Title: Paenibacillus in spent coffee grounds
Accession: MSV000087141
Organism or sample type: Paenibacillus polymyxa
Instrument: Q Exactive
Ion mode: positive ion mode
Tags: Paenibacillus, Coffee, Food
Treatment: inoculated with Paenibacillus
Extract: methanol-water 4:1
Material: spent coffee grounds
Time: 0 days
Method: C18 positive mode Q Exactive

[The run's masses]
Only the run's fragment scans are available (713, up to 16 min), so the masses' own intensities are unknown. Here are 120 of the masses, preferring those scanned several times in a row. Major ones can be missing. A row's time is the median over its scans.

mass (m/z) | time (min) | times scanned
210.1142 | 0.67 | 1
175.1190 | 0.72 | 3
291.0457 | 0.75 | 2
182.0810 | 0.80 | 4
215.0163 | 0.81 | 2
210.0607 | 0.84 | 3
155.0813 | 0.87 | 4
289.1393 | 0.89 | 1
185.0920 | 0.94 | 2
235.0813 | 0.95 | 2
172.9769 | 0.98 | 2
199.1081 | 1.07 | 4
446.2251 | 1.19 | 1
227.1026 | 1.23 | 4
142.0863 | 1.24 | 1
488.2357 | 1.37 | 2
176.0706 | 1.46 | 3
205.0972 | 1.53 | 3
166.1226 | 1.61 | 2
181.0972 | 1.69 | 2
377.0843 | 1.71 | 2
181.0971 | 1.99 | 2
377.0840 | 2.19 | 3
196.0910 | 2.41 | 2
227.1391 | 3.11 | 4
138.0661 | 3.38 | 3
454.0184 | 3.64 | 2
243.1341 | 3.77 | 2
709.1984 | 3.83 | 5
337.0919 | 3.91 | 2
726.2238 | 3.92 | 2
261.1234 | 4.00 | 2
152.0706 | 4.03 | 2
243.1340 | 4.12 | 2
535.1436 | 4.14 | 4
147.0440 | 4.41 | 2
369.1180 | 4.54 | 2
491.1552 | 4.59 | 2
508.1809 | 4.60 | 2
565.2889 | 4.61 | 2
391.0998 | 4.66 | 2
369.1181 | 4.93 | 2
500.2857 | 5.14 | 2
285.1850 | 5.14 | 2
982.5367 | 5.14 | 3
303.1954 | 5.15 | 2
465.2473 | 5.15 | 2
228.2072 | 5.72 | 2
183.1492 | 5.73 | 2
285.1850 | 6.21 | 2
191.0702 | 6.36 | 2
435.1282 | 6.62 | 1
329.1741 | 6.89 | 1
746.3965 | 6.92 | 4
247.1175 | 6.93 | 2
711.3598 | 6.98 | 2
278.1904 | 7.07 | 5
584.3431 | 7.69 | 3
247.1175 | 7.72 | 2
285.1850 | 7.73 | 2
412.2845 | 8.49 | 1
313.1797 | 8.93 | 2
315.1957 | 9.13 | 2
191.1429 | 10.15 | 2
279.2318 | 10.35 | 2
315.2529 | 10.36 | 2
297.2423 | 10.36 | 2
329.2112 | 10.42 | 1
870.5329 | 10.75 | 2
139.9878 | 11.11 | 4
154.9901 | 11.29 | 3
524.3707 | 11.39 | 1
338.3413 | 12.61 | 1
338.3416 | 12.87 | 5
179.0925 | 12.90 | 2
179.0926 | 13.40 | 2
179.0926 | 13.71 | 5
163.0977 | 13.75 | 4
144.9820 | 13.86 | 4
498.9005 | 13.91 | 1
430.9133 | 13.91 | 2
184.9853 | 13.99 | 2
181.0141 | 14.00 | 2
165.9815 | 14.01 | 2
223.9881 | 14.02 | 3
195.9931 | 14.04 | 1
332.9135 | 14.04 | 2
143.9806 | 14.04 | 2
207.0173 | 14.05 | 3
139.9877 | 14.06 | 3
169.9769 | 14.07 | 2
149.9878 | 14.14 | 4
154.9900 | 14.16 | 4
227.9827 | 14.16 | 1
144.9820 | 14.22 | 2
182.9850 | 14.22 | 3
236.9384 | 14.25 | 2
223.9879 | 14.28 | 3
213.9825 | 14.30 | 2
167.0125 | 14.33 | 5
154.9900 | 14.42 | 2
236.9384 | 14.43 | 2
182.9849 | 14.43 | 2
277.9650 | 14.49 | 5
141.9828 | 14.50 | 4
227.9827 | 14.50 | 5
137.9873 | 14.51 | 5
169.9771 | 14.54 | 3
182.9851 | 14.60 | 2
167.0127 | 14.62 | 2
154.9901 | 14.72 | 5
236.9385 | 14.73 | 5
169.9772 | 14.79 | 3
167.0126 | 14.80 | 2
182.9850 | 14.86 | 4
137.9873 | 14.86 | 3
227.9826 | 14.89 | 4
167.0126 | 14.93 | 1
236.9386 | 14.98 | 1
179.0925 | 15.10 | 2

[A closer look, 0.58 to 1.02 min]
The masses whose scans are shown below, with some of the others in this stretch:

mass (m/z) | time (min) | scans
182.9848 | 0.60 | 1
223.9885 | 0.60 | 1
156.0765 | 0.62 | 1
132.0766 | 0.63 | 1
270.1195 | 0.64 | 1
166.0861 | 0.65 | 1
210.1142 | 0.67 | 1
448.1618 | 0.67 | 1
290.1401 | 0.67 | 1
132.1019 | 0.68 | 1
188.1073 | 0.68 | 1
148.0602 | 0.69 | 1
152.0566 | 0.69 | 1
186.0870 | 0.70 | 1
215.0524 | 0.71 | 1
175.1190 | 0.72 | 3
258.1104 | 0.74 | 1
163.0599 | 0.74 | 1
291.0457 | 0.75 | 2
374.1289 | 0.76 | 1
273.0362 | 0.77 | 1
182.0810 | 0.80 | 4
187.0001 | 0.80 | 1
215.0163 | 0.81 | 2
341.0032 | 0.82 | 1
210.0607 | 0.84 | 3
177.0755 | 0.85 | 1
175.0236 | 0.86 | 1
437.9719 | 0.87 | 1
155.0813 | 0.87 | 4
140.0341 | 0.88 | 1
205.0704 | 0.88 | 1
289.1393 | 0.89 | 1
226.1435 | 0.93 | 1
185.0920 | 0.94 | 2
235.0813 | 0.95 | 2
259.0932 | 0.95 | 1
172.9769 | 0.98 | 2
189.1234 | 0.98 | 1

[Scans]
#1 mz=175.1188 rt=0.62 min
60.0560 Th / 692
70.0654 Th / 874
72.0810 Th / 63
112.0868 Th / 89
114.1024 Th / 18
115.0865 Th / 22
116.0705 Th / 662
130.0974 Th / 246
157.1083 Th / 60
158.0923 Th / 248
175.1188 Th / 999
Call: Level 2: Arginine | C6H14N4O2 | [M+H]+ | C(CCNC(=N)N)C(N)C(=O)O.
Peak assignments:
70.0654 C4H8N+
72.0810 C4H10N+
112.0868 C5H10N3+ loss of CH5NO2
114.1024 C5H12N3+ loss of CH3NO2
115.0865 C5H11N2O+ loss of CH4N2O
116.0705 C5H10NO2+ (*CCCC(N)C(=O)O)
130.0974 C5H12N3O+ loss of CH3NO
157.1083 C6H13N4O+ loss of H2O
158.0923 C6H12N3O2+ loss of NH3
175.1188 C6H15N4O2+ precursor

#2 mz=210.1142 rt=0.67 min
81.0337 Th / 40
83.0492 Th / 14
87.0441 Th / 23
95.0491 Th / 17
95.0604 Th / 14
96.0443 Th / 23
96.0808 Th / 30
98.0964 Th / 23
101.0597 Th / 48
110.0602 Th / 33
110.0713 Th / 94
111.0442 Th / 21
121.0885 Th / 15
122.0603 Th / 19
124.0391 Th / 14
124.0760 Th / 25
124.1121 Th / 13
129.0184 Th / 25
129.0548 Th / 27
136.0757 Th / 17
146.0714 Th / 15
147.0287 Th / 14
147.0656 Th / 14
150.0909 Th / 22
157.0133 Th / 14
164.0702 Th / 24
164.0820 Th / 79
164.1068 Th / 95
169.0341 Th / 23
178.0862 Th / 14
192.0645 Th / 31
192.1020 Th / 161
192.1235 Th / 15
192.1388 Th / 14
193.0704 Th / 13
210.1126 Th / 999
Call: Small ions: 164.1068 C10H14NO+, 136.0757 C8H10NO+, 129.0548 C6H9O3+, 124.1121 C8H14N+, 124.0760 C7H10NO+, 124.0391 C6H6NO2+, 122.0603 C7H8NO+, 111.0442 C6H7O2+, 110.0602 C6H8NO+, 101.0597 C5H9O2+, 98.0964 C6H12N+, 96.0808 C6H10N+, 96.0443 C5H6NO+, 95.0491 C6H7O+, 87.0441 C4H7O2+, 83.0492 C5H7O+, 81.0337 C5H5O+.

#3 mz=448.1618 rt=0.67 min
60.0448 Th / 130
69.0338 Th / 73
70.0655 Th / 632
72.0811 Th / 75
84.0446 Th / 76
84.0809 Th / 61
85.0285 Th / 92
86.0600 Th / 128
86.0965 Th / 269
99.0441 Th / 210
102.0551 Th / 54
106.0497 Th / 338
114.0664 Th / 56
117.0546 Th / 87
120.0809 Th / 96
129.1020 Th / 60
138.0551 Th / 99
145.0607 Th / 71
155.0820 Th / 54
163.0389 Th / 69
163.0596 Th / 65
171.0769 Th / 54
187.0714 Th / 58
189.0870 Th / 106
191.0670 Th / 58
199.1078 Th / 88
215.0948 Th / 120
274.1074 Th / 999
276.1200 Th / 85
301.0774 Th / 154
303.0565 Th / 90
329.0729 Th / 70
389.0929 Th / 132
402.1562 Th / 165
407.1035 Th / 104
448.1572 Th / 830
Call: Losses from the precursor: CH2O2 to 402.1562. Small ions: 171.0769 C7H11N2O3+, 155.0820 C7H11N2O2+, 145.0607 C5H9N2O3+, 138.0551 C7H8NO2+, 129.1020 C6H13N2O+, 120.0809 C8H10N+, 117.0546 C5H9O3+, 114.0664 C4H8N3O+, 106.0497 C3H8NO3+, 102.0551 C4H8NO2+, 99.0441 C5H7O2+, 86.0965 C5H12N+, 86.0600 C4H8NO+, 85.0285 C4H5O2+, 84.0809 C5H10N+, 84.0446 C4H6NO+, 72.0811 C4H10N+, 70.0655 C4H8N+, 69.0338 C4H5O+, 60.0448 C2H6NO+. Commonly read as 86.0965 (leucine or isoleucine immonium), 70.0655 (proline immonium), though other structures fit.

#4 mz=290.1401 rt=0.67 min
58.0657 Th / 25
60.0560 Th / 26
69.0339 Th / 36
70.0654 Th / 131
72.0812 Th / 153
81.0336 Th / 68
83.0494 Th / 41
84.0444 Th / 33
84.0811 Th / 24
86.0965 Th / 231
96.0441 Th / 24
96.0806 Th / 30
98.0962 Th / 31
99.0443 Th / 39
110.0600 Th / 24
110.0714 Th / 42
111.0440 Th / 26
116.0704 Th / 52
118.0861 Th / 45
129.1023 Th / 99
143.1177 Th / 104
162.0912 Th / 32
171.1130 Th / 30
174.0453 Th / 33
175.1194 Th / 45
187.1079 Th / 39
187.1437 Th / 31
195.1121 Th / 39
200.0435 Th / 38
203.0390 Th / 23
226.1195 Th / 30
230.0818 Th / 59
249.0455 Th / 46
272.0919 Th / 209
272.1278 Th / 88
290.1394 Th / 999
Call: Small ions: 118.0861 C5H12NO2+, 116.0704 C5H10NO2+, 111.0440 C6H7O2+, 110.0714 C5H8N3+, 110.0600 C6H8NO+, 99.0443 C5H7O2+, 98.0962 C6H12N+, 96.0806 C6H10N+, 96.0441 C5H6NO+, 86.0965 C5H12N+, 84.0811 C5H10N+, 84.0444 C4H6NO+, 83.0494 C5H7O+, 81.0336 C5H5O+, 72.0812 C4H10N+, 70.0654 C4H8N+, 69.0339 C4H5O+, 58.0657 C3H8N+. Commonly read as 110.0714 (histidine immonium), 86.0965 (leucine or isoleucine immonium), 70.0654 (proline immonium), though other structures fit.

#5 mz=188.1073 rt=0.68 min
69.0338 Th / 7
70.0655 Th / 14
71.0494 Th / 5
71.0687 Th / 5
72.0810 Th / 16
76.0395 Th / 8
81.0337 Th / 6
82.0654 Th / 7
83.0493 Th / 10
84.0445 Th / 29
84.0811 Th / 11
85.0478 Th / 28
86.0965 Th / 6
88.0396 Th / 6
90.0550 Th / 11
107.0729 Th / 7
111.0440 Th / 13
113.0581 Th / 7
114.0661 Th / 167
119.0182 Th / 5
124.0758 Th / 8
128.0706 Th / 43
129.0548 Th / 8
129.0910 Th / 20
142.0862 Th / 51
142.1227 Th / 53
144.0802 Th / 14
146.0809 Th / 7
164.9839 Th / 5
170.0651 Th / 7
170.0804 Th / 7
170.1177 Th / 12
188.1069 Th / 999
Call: Small ions: 84.0445 C4H6NO+, 83.0493 C5H7O+, 70.0655 C4H8N+. Commonly read as 84.0445 (glutamate or glutamine fragment), though other structures fit.

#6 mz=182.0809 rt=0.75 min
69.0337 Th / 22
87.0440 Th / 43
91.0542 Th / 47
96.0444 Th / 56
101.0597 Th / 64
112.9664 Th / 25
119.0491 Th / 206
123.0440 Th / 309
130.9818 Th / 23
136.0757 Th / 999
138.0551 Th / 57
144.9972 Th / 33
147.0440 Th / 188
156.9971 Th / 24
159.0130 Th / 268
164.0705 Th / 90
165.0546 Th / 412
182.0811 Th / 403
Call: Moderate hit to Tyrosine, NC(Cc1ccc(O)cc1)C(=O)O; C9H11NO3 as [M+H]+. The formula is firmer than the structure.
Peak assignments:
91.0542 C7H7+ loss of C2H5NO3
119.0491 C8H7O+ loss of CH5NO2
123.0440 C7H7O2+ loss of C2H5NO
136.0757 C8H10NO+ loss of CH2O2
147.0440 C9H7O2+ loss of H2O + NH3
165.0546 C9H9O3+ loss of NH3
182.0811 C9H12NO3+ precursor

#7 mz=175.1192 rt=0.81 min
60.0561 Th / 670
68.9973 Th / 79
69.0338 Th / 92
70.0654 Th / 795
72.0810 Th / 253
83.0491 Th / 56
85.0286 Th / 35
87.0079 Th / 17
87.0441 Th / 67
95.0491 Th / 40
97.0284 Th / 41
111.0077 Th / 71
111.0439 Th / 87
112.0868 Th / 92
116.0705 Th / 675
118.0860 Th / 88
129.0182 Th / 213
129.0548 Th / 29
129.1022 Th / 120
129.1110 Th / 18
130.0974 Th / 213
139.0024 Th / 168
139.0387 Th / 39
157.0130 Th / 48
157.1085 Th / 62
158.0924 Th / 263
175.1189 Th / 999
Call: Level 3: C6H14N4O2 | [M+H]+ | Arginine or isomer | N=C(N)NCCCC(N)C(=O)O. Compound class: Organic acids and derivatives / Carboxylic acids and derivatives.
Peak assignments:
70.0654 C4H8N+
72.0810 C4H10N+
112.0868 C5H10N3+ loss of CH5NO2
116.0705 C5H10NO2+ loss of CH5N3
130.0974 C5H12N3O+ loss of CH3NO
157.1085 C6H13N4O+ loss of H2O
158.0924 C6H12N3O2+ loss of NH3
175.1189 C6H15N4O2+ precursor

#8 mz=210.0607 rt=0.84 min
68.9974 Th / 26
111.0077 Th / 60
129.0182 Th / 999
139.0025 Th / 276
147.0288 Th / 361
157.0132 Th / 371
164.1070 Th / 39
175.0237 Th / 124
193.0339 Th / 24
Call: Level 2: Citric acid | C6H8O7 | [M+NH4]+ | O=C(O)CC(O)(CC(=O)O)C(=O)O. Class: Organic acids and derivatives / Carboxylic acids and derivatives.
Peak assignments:
68.9974 C3HO2+
111.0077 C5H3O3+
129.0182 C5H5O4+
147.0288 C5H7O5+ loss of CH5NO2
157.0132 C6H5O5+ loss of 2 H2O + NH3
175.0237 C6H7O6+ loss of H2O + NH3
193.0339 C6H9O7+ loss of NH3

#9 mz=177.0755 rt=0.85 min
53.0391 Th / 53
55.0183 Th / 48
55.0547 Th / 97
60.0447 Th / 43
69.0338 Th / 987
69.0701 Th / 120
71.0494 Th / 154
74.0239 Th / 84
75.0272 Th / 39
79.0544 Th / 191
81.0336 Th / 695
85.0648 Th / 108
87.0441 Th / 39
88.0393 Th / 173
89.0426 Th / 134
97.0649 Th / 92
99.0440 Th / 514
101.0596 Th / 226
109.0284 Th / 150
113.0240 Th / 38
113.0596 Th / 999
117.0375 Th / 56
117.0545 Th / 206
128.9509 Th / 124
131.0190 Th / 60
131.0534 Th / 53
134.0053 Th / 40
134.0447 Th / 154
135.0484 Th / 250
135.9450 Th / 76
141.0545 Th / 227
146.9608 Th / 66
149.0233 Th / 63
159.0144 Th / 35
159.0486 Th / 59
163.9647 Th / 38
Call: C7H13O5+; most likely C7H12O5 as [M+H]+. No structure assigned. Estimated probability 0.92.
Peak assignments:
53.0391 C4H5+
55.0183 C3H3O+
55.0547 C4H7+
69.0338 C4H5O+
69.0701 C5H9+
71.0494 C4H7O+
79.0544 C6H7+
81.0336 C5H5O+
85.0648 C5H9O+ loss of C2H4O4
97.0649 C6H9O+ loss of CH4O4
99.0440 C5H7O2+ loss of C2H6O3
101.0596 C5H9O2+ loss of C2H4O3
109.0284 C6H5O2+
113.0596 C6H9O2+ loss of CH2O2 + H2O
117.0545 C5H9O3+ loss of C2H4O2
141.0545 C7H9O3+ loss of 2 H2O

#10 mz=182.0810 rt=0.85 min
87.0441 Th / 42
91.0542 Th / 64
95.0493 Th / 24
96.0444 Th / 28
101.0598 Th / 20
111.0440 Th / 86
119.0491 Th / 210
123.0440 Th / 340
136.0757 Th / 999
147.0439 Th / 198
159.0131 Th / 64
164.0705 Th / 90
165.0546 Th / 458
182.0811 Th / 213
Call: [M+H]+, C9H11NO3, c1cc(CC(N)C(=O)O)ccc1O, Tyrosine [level 2]. Class: Carboxylic acids and derivatives.
Peak assignments:
91.0542 C7H7+ loss of C2H5NO3
95.0493 C6H7O+ loss of C3H5NO2
119.0491 C8H7O+ loss of CH5NO2
123.0440 C7H7O2+ loss of C2H5NO
136.0757 C8H10NO+ loss of CH2O2
147.0439 C9H7O2+ loss of H2O + NH3
165.0546 C9H9O3+ loss of NH3
182.0811 C9H12NO3+ precursor

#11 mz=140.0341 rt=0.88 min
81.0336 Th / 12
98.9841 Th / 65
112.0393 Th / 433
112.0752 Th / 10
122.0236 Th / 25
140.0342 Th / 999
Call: C6H6NO3+; most likely C6H5NO3 as [M+H]+. No structure assigned. Estimated probability 0.93.
Peak assignments:
112.0393 C5H6NO2+ loss of CO
122.0236 C6H4NO2+ loss of H2O
140.0342 C6H6NO3+ precursor
Possible structures for C6H5NO3 [M+H]+ (probability):
5-Hydroxypicolinic acid, O=C(O)c1ccc(O)cn1 (7%)
3-hydroxypicolinic acid, O=C(O)c1ncccc1O (4%)
3-hydroxy-4-oxo-1H-pyridine-2-carbaldehyde, O=Cc1[nH]ccc(=O)c1O (3%)
not listed (86%)

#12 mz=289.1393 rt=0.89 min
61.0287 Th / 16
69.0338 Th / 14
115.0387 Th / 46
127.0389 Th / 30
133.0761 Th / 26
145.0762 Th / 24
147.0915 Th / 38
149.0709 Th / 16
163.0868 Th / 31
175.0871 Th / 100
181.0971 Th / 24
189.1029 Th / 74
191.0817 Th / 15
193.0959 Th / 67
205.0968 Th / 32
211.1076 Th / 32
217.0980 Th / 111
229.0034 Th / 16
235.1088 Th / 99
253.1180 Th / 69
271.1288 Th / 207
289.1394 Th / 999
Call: C12H21N2O6+; most likely C12H20N2O6 as [M+H]+. No structure assigned. Estimated probability 0.98. Likely class: Diazines.
Peak assignments:
61.0287 C2H5O2+
69.0338 C4H5O+
115.0387 C5H7O3+
127.0389 C6H7O3+
133.0761 C8H9N2+
145.0762 C9H9N2+
147.0915 C9H11N2+
149.0709 C8H9N2O+
163.0868 C9H11N2O+
175.0871 C10H11N2O+
181.0971 C9H13N2O2+
189.1029 C11H13N2O+
191.0817 C10H11N2O2+
205.0968 C11H13N2O2+
211.1076 C10H15N2O3+ loss of C2H6O3
217.0980 C12H13N2O2+
253.1180 C12H17N2O4+ loss of 2 H2O
271.1288 C12H19N2O5+ loss of H2O
289.1394 C12H21N2O6+ precursor
Possible structures for C12H20N2O6 [M+H]+ (probability):
4-[6-(2,3,4-trihydroxybutyl)pyrazin-2-yl]butane-1,2,3-triol, OCC(O)C(O)Cc1cncc(CC(O)C(O)CO)n1 (13%)
1-[5-(3,4-dihydroxybutyl)pyrazin-2-yl]butane-1,2,3,4-tetrol, OCC(O)CCc1cnc(C(O)C(O)C(O)CO)cn1 (9%)
4-[5-(2,3,4-trihydroxybutyl)pyrazin-2-yl]butane-1,2,3-triol, OCC(O)C(O)Cc1cnc(CC(O)C(O)CO)cn1 (in silico) (6%)
1-[5-(4,4-dihydroxybutyl)pyrazin-2-yl]butane-1,2,3,4-tetrol, OCC(O)C(O)C(O)c1cnc(CCCC(O)O)cn1 (3%)
not listed (69%)

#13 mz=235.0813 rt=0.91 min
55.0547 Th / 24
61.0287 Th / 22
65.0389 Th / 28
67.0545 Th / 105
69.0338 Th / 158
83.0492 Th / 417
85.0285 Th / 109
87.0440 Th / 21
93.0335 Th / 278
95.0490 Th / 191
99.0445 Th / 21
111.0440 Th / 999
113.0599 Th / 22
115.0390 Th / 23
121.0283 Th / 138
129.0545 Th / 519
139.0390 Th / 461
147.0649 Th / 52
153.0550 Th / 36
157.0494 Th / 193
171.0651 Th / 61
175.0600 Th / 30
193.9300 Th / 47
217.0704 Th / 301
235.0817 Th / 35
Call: Ion formula C9H15O7+; adduct and structure open. Estimated probability 0.99. Likely class: Organooxygen compounds.
Peak assignments:
67.0545 C5H7+
69.0338 C4H5O+
83.0492 C5H7O+
85.0285 C4H5O2+
93.0335 C6H5O+
95.0490 C6H7O+
111.0440 C6H7O2+
121.0283 C7H5O2+
129.0545 C6H9O3+
139.0390 C7H7O3+
147.0649 C6H11O4+ loss of C3H4O3
157.0494 C7H9O4+ loss of C2H6O3
171.0651 C8H11O4+ loss of CH2O2 + H2O
217.0704 C9H13O6+ loss of H2O
235.0817 C9H15O7+ precursor

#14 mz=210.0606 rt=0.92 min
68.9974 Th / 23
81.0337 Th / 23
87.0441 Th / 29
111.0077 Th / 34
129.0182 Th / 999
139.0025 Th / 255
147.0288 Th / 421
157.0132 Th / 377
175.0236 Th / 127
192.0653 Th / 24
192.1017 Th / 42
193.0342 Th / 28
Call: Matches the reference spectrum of Citric acid. Formula C6H8O7, ion [M+NH4]+, structure O=C(O)CC(O)(CC(=O)O)C(=O)O. A positional isomer or stereoisomer could give the same spectrum. (Organic acids and derivatives / Carboxylic acids and derivatives).
Peak assignments:
68.9974 C3HO2+
111.0077 C5H3O3+
129.0182 C5H5O4+
147.0288 C5H7O5+ loss of CH5NO2
157.0132 C6H5O5+ loss of 2 H2O + NH3
175.0236 C6H7O6+ loss of H2O + NH3
193.0342 C6H9O7+ loss of NH3

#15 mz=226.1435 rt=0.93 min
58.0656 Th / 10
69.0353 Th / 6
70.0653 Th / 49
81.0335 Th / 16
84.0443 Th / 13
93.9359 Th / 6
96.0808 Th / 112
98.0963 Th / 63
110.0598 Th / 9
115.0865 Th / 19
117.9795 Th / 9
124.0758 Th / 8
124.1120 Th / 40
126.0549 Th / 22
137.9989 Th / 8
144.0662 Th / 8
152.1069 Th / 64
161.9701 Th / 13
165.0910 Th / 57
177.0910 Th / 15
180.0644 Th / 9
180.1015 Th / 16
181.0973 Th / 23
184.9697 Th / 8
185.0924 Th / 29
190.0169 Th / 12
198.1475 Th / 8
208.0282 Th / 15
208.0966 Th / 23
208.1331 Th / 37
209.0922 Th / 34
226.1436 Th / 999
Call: Ion formula C12H20NO3+; adduct and structure open. Estimated probability 0.99.
Peak assignments:
58.0656 C3H8N+
70.0653 C4H8N+
81.0335 C5H5O+
84.0443 C4H6NO+
96.0808 C6H10N+
98.0963 C6H12N+
110.0598 C6H8NO+
124.0758 C7H10NO+
124.1120 C8H14N+
126.0549 C6H8NO2+
144.0662 C6H10NO3+ loss of C6H10
152.1069 C9H14NO+ loss of C3H6O2
165.0910 C10H13O2+ loss of C2H7NO
177.0910 C11H13O2+
180.1015 C10H14NO2+ loss of C2H6O
208.1331 C12H18NO2+ loss of H2O
226.1436 C12H20NO3+ precursor

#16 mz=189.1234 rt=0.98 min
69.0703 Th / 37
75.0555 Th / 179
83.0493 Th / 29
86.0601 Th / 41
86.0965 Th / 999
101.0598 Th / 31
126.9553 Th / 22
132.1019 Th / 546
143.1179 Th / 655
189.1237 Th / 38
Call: C8H17N2O3+; most likely C8H16N2O3 as [M+H]+. No structure assigned. Estimated probability 0.96. Likely class: Carboxylic acids and derivatives.
Peak assignments:
75.0555 C2H7N2O+
86.0601 C4H8NO+
86.0965 C5H12N+
132.1019 C6H14NO2+ loss of C2H3NO
143.1179 C7H15N2O+ loss of CH2O2
189.1237 C8H17N2O3+ precursor
Possible structures for C8H16N2O3 [M+H]+ (probability):
Gly-Ile, CCC(C)C(NC(=O)CN)C(=O)O (15%)
Gly-Leu, CC(C)CC(NC(=O)CN)C(=O)O (12%)
not listed (73%)

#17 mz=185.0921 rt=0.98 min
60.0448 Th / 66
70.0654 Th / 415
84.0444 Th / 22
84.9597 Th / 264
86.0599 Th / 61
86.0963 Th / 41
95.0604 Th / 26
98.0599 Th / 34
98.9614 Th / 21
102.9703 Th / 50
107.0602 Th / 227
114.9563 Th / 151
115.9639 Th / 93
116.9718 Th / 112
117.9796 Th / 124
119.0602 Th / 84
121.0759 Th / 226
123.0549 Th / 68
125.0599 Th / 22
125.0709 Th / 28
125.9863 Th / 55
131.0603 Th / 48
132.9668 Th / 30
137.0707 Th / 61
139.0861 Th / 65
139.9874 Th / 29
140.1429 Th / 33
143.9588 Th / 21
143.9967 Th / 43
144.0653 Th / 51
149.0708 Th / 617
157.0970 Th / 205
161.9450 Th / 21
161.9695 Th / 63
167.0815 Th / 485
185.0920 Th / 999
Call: Ion formula C8H13N2O3+; adduct and structure open. Estimated probability 1.00.
Peak assignments:
60.0448 C2H6NO+
70.0654 C4H8N+
86.0599 C4H8NO+ loss of C4H5NO2
86.0963 C5H12N+ loss of C3HNO3
95.0604 C5H7N2+ loss of C3H6O3
98.0599 C5H8NO+ loss of C3H5NO2
107.0602 C6H7N2+ loss of C2H6O3
119.0602 C7H7N2+
121.0759 C7H9N2+ loss of CH2O2 + H2O
123.0549 C6H7N2O+ loss of C2H6O2
125.0709 C6H9N2O+ loss of C2H4O2
131.0603 C8H7N2+ loss of 3 H2O
137.0707 C7H9N2O+ loss of CH4O2
139.0861 C7H11N2O+ loss of CH2O2
144.0653 C6H10NO3+ loss of C2H3N
149.0708 C8H9N2O+ loss of 2 H2O
157.0970 C7H13N2O2+ loss of CO
167.0815 C8H11N2O2+ loss of H2O
185.0920 C8H13N2O3+ precursor

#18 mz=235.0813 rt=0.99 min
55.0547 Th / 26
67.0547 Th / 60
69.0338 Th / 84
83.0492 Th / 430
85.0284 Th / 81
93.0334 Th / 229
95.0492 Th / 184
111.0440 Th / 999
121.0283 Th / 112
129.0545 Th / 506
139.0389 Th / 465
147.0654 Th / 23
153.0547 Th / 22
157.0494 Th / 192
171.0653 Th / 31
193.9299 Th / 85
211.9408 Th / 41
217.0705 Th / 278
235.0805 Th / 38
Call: Ion formula C9H15O7+; adduct and structure open. Estimated probability 0.99. Likely class: Organooxygen compounds.
Peak assignments:
67.0547 C5H7+
69.0338 C4H5O+
83.0492 C5H7O+
85.0284 C4H5O2+
93.0334 C6H5O+
95.0492 C6H7O+
111.0440 C6H7O2+
121.0283 C7H5O2+
129.0545 C6H9O3+
139.0389 C7H7O3+
157.0494 C7H9O4+ loss of C2H6O3
217.0705 C9H13O6+ loss of H2O
235.0805 C9H15O7+ precursor

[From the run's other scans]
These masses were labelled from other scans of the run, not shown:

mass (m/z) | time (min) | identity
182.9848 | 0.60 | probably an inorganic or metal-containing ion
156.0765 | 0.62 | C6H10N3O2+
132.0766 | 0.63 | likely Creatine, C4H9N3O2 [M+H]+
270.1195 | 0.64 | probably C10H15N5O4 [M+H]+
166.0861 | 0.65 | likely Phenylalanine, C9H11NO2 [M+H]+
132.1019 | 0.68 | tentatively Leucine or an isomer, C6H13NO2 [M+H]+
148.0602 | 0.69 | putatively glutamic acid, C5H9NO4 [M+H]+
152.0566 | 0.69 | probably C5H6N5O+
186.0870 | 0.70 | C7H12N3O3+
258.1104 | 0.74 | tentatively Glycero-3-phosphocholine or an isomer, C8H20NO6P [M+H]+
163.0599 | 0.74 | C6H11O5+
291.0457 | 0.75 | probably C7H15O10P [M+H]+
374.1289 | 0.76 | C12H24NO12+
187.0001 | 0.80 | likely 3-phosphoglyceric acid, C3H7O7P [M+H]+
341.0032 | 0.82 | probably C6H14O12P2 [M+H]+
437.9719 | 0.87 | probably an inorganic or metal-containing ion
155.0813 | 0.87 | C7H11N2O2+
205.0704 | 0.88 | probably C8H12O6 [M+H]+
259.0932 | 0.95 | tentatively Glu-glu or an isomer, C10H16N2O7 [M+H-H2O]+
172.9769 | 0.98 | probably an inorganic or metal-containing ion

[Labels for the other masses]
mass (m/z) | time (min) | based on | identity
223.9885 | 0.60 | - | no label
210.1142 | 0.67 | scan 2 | no label
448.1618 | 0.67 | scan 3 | no label
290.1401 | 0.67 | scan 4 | no label
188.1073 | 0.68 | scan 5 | no label
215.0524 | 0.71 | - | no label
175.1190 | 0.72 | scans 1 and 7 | putatively Arginine, C6H14N4O2 [M+H]+
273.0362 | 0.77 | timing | probably [M+H-H2O]+ of the molecule that gives 291.0457 (C7H15O10P)
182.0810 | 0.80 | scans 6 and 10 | putatively Tyrosine, C9H11NO3 [M+H]+
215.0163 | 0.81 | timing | probably [M+Na]+ of the molecule that gives 210.0607 (putatively Citric acid)
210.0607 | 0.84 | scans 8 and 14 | putatively Citric acid, C6H8O7 [M+NH4]+
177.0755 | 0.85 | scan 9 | probably C7H12O5 [M+H]+
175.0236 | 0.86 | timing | probably [M+H-H2O]+ of the molecule that gives 210.0607 (putatively Citric acid)
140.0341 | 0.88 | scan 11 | probably C6H5NO3 [M+H]+
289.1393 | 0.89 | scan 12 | probably C12H20N2O6 [M+H]+
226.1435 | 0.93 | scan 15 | C12H20NO3+
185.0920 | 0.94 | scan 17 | C8H13N2O3+
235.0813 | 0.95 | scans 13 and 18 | C9H15O7+
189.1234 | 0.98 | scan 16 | probably C8H16N2O3 [M+H]+

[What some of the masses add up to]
- At 0.75 min, 2 masses probably come from one molecule, C7H15O10P: 291.0457 [M+H]+ and 273.0362 [M+H-H2O]+.
- At 0.84 min, 3 masses probably come from one molecule, putatively Citric acid (C6H8O7): 210.0607 [M+NH4]+, 215.0163 [M+Na]+ and 175.0236 [M+H-H2O]+.